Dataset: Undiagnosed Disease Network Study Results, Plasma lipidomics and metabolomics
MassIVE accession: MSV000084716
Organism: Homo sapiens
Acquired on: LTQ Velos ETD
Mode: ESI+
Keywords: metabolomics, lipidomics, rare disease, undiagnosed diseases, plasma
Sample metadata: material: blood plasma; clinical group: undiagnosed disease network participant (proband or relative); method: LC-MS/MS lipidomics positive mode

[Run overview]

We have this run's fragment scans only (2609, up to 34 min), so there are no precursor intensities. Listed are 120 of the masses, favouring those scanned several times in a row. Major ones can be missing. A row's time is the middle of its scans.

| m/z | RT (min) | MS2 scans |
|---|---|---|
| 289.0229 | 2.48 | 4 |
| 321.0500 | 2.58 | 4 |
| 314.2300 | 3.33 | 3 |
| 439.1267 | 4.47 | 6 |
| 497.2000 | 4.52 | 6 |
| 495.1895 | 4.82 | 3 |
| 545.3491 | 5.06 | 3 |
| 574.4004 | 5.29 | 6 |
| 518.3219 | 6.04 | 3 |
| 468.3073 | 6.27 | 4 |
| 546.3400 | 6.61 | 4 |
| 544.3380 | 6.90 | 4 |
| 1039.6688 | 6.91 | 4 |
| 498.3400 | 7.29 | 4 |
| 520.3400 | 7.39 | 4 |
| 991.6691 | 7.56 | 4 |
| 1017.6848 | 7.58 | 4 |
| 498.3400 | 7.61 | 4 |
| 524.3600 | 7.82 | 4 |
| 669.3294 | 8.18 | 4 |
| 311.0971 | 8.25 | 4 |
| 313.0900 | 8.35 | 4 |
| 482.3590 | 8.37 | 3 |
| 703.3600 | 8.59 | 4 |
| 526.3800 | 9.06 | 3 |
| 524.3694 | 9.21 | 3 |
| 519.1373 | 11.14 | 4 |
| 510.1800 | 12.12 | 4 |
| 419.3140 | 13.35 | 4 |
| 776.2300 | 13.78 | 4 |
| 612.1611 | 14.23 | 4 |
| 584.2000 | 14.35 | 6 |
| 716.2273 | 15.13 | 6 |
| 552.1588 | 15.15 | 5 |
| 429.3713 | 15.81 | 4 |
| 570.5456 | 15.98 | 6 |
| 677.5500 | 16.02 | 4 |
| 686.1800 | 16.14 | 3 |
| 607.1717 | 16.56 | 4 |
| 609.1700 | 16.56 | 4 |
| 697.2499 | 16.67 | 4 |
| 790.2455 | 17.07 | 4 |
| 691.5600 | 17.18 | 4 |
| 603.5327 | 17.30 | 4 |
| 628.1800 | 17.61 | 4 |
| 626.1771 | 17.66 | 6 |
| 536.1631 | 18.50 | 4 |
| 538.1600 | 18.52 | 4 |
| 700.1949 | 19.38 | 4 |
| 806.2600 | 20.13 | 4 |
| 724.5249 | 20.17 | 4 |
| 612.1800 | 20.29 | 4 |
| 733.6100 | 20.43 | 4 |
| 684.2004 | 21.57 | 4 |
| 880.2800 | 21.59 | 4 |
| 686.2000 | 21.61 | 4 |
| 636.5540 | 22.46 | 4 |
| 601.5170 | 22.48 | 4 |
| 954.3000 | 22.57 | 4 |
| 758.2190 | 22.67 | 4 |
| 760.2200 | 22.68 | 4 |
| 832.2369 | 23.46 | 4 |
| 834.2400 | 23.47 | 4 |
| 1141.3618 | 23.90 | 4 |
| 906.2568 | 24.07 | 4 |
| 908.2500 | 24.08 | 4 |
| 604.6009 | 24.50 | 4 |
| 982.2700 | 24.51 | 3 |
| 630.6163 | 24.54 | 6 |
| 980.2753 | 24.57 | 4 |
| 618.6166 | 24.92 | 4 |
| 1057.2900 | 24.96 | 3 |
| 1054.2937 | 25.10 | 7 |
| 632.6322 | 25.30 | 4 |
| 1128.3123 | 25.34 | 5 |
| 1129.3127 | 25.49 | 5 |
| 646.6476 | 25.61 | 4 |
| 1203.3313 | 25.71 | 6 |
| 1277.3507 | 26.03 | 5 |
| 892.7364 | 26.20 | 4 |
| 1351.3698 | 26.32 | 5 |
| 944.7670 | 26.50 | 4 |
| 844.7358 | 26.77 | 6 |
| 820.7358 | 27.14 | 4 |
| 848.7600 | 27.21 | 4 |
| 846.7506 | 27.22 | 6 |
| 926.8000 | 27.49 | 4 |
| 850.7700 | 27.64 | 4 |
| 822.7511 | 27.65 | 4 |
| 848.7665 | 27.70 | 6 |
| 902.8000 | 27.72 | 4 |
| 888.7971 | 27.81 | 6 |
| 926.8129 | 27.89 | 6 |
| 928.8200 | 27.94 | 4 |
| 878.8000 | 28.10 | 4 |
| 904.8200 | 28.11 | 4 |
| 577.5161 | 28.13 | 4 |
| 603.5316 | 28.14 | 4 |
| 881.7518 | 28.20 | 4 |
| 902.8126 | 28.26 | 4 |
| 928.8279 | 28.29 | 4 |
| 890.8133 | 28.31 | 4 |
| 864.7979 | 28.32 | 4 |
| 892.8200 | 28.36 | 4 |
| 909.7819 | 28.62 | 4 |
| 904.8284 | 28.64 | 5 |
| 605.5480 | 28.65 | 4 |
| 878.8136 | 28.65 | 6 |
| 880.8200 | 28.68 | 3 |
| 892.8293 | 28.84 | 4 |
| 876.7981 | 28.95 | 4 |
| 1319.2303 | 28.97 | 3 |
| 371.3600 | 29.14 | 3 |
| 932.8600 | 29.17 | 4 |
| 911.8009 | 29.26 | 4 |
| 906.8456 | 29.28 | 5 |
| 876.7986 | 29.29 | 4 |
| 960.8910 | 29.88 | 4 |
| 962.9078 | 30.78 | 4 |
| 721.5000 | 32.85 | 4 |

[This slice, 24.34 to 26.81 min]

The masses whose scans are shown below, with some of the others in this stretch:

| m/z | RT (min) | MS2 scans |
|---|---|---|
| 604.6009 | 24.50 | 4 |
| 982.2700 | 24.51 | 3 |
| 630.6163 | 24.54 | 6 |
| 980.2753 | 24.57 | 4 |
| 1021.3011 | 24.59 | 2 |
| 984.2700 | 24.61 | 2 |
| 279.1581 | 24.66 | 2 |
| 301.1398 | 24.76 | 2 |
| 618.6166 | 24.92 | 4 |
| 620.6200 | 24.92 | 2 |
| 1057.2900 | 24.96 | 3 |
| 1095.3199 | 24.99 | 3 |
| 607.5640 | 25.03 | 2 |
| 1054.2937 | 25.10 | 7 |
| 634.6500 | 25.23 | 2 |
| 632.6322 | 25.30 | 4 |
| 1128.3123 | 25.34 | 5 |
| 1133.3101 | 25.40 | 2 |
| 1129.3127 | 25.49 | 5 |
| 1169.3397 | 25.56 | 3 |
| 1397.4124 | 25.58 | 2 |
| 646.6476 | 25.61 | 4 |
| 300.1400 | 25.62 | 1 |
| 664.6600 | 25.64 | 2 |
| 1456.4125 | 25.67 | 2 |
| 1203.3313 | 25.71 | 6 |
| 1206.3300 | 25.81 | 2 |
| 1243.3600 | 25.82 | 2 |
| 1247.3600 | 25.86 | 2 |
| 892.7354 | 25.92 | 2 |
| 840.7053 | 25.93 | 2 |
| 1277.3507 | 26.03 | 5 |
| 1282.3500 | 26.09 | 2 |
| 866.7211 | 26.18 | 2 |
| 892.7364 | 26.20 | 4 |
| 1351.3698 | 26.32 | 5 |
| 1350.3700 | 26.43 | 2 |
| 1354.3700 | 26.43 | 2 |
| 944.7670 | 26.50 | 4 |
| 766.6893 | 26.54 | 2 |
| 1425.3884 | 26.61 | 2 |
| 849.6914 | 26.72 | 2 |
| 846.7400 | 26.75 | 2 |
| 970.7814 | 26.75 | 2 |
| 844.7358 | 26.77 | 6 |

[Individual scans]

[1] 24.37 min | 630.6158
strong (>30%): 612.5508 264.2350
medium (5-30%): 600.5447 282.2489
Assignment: Ion formula probably C42H80NO2+. A better scan would help confirm this. Much of the strong signal is not assigned to this ion.

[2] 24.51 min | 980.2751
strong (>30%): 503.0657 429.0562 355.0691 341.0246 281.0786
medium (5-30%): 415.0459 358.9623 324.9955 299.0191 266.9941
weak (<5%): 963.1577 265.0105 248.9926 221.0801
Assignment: Ion C45H51NNaO22+, likely [M+Na]+ of C45H51NO22; structure open. A better scan would help confirm this.
Fragment ions:
- 221.0801 C12H13O4+
- 281.0786 C15H14NaO4+
- 355.0691 C18H13NO7+•
- 429.0562 C22H14NaO8+

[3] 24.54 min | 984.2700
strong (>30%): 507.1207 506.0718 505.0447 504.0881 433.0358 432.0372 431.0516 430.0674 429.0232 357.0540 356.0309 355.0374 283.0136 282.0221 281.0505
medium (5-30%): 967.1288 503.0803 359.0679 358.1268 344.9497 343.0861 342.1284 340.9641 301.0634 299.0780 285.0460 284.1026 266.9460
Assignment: Reads as siloxane background ion. A better scan would help confirm this.

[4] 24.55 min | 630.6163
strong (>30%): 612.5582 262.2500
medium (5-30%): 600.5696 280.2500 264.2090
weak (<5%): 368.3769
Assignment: Ion formula probably C42H80NO2+. A better scan would help confirm this. Much of the strong signal is not assigned to this ion.

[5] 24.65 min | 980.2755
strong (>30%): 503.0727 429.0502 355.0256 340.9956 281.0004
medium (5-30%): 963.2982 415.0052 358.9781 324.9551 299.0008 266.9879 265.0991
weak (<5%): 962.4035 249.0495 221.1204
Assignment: Ion C45H51NNaO22+, likely [M+Na]+ of C45H51NO22; structure open. A better scan would help confirm this.
Fragment ions:
- 281.0004 C7H7NO11+•
- 299.0008 C9H8NaO10+
- 355.0256 C12H12NaO11+

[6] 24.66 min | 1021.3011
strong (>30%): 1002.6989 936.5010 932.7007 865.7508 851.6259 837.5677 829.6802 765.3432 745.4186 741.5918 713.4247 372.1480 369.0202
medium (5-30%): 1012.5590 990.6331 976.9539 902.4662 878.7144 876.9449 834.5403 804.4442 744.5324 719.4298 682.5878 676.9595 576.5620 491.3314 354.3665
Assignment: Ion formula probably C47H54N2NaO22+. Another ion of the same compound would help confirm this.

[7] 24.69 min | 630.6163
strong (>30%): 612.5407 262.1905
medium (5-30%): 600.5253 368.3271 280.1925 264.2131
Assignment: The ion is C42H80NO2+. A better scan would help confirm this. Much of the strong signal is not assigned to this ion.

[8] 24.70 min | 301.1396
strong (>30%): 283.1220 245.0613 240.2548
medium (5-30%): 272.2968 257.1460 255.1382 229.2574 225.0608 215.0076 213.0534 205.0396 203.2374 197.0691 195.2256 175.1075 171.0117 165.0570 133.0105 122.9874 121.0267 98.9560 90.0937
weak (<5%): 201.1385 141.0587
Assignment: Ion formula probably C16H22NaO4+. A better scan would help confirm this.

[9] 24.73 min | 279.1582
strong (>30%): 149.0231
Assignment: Ion C16H23O4+, likely [M+H]+ of C16H22O4; structure open. Class: Benzene and substituted derivatives.
Candidates for C16H22O4 [M+H]+, with the chance of each:
- Dibutyl phthalate, CCCCOC(=O)c1ccccc1C(=O)OCCCC: 27%
- Diisobutyl phthalate, CC(C)COC(=O)c1ccccc1C(=O)OCC(C)C: 8%
- Octyl hydrogen phthalate, CCCCCCCCOC(=O)c1ccccc1C(=O)O: 7%
- not listed: 58%
Fragment ions:
- 149.0231 C8H5O3+ (C8H18O lost)

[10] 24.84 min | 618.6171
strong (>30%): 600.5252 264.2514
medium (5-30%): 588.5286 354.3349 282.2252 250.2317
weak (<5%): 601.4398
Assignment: The ion is C41H80NO2+. A better scan would help confirm this. Much of the strong signal is not assigned to this ion.

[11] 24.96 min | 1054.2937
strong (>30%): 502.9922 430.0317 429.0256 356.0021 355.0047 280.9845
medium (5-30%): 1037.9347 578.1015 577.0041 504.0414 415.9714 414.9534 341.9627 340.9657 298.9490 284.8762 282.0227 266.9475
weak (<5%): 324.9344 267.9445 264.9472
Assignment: Reads as siloxane background ion. A better scan would help confirm this.

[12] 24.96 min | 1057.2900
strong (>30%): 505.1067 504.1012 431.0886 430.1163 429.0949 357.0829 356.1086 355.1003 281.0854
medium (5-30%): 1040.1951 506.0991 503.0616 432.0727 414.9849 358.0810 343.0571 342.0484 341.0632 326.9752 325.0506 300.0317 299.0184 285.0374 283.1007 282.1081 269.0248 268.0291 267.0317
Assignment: Reads as siloxane background ion. A better scan would help confirm this.

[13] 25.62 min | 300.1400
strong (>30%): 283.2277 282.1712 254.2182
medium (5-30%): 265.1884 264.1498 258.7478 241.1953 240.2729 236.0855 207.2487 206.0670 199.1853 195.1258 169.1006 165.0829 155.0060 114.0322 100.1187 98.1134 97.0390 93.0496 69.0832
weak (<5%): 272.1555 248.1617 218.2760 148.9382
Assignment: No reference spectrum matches. Formula: undetermined. Fragments with one fitting formula: 169.1006 C13H13+, 97.0390 C4H5N2O+.

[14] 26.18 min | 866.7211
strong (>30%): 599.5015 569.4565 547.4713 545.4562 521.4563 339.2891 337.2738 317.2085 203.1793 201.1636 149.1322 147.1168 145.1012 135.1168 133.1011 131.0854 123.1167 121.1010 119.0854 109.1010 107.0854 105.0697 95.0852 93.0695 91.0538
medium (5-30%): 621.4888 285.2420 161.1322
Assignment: The ion is C55H96NO6+. Class: Glycerolipids.
Fragment ions:
- 91.0538 C7H7+
- 93.0695 C7H9+
- 95.0852 C7H11+
- 105.0697 C8H9+
- 107.0854 C8H11+
- 109.1010 C8H13+
- 119.0854 C9H11+
- 121.1010 C9H13+
- 123.1167 C9H15+
- 131.0854 C10H11+
- 133.1011 C10H13+
- 135.1168 C10H15+
- 145.1012 C11H13+
- 147.1168 C11H15+
- 149.1322 C11H17+
- 161.1322 C12H17+
- 201.1636 C15H21+
- 203.1793 C15H23+
- 285.2420 C17H33O3+
- 337.2738 C21H37O3+
- 339.2891 C21H39O3+
- 521.4563 C33H61O4+
- 545.4562 C35H61O4+
- 547.4713 C35H63O4+
- 569.4565 C37H61O4+
- 599.5015 C39H67O4+
- 621.4888 C41H65O4+

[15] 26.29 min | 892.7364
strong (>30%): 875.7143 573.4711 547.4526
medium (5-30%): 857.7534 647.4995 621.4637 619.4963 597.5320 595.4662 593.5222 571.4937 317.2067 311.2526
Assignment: Ion formula probably C57H98NO6+. A better scan would help confirm this.

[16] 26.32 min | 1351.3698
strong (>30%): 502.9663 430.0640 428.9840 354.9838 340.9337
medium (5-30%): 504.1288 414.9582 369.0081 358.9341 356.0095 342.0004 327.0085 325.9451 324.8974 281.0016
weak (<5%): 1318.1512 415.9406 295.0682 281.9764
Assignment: Reads as siloxane background ion. A better scan would help confirm this.

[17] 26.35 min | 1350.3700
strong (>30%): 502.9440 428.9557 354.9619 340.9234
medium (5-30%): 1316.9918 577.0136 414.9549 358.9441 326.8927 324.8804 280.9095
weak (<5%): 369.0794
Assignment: Reads as siloxane background ion. A better scan would help confirm this.

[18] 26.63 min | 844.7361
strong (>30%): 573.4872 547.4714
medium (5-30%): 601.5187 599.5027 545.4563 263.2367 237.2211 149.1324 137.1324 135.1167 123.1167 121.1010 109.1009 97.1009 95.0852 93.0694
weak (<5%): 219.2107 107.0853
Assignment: Level 3: TG 50:4 | C53H94O6 | [M+NH4]+.
Fragment ions:
- 93.0694 C7H9+
- 95.0852 C7H11+
- 97.1009 C7H13+
- 107.0853 C8H11+
- 109.1009 C8H13+
- 121.1010 C9H13+
- 123.1167 C9H15+
- 135.1167 C10H15+
- 137.1324 C10H17+
- 149.1324 C11H17+
- 219.2107 C16H27+
- 237.2211 C16H29O+
- 263.2367 C18H31O+
- 545.4563 C35H61O4+
- 547.4714 C35H63O4+
- 573.4872 C37H65O4+
- 599.5027 C39H67O4+
- 601.5187 C39H69O4+

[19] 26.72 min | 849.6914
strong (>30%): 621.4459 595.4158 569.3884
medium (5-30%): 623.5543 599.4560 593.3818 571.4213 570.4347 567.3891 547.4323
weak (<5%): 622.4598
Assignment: Elutes with scan 18, and the two masses fit one molecule, C53H94O6, as [M+NH4]+ there and [M+Na]+ here. The ion is then C53H94NaO6+.

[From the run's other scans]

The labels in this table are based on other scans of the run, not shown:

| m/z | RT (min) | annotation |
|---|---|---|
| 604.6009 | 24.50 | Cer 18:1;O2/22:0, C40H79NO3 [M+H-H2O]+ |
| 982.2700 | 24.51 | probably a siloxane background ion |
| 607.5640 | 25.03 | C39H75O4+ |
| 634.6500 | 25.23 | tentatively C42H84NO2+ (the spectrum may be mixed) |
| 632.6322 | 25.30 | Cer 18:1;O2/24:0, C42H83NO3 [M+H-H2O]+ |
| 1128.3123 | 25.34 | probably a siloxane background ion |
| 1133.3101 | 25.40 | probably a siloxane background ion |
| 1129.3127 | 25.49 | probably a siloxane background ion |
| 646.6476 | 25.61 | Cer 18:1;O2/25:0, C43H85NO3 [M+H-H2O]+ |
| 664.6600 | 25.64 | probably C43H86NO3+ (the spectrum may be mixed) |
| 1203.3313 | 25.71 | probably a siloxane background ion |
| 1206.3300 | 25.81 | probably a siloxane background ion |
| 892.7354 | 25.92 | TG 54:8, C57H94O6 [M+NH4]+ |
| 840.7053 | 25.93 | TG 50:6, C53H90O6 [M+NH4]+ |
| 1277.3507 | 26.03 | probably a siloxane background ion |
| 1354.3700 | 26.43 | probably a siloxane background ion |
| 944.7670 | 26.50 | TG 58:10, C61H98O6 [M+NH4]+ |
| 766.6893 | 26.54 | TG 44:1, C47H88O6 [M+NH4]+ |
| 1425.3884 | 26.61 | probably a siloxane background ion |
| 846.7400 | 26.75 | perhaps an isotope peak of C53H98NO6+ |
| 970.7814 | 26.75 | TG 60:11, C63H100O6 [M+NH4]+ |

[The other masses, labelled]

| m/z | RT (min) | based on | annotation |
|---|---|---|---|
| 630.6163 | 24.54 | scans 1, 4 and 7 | tentatively C42H80NO2+ (the spectrum may be mixed) |
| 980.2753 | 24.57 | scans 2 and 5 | probably C45H51NO22 [M+Na]+ |
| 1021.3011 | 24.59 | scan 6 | tentatively C47H54N2NaO22+ |
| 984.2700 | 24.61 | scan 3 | probably a siloxane background ion |
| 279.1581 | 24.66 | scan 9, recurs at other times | probably C16H22O4 [M+H]+ (perhaps background, or a peak's tail) |
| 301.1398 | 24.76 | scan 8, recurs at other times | tentatively C16H22NaO4+ (perhaps background, or a peak's tail) |
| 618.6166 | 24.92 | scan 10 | probably C41H80NO2+ (the spectrum may be mixed) |
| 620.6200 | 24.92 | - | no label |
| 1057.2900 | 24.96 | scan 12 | probably a siloxane background ion |
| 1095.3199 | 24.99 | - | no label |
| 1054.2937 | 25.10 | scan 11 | probably a siloxane background ion |
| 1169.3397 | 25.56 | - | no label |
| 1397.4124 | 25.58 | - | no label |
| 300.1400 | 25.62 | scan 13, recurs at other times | no label (perhaps background, or a peak's tail) |
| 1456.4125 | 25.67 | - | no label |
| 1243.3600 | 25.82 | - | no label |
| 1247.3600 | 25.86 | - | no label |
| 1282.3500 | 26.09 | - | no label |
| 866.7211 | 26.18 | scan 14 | C55H96NO6+ |
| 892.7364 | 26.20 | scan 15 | tentatively C57H98NO6+ |
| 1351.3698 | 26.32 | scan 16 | probably a siloxane background ion |
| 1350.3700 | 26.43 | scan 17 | probably a siloxane background ion |
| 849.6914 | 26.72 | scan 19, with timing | probably [M+Na]+ of the molecule that gives 844.7358 (TG 50:4) |
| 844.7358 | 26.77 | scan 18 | TG 50:4, C53H94O6 [M+NH4]+ |

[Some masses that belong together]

- At 26.77 min, 2 masses probably come from one molecule, TG 50:4 (C53H94O6): 844.7358 [M+NH4]+ and 849.6914 [M+Na]+.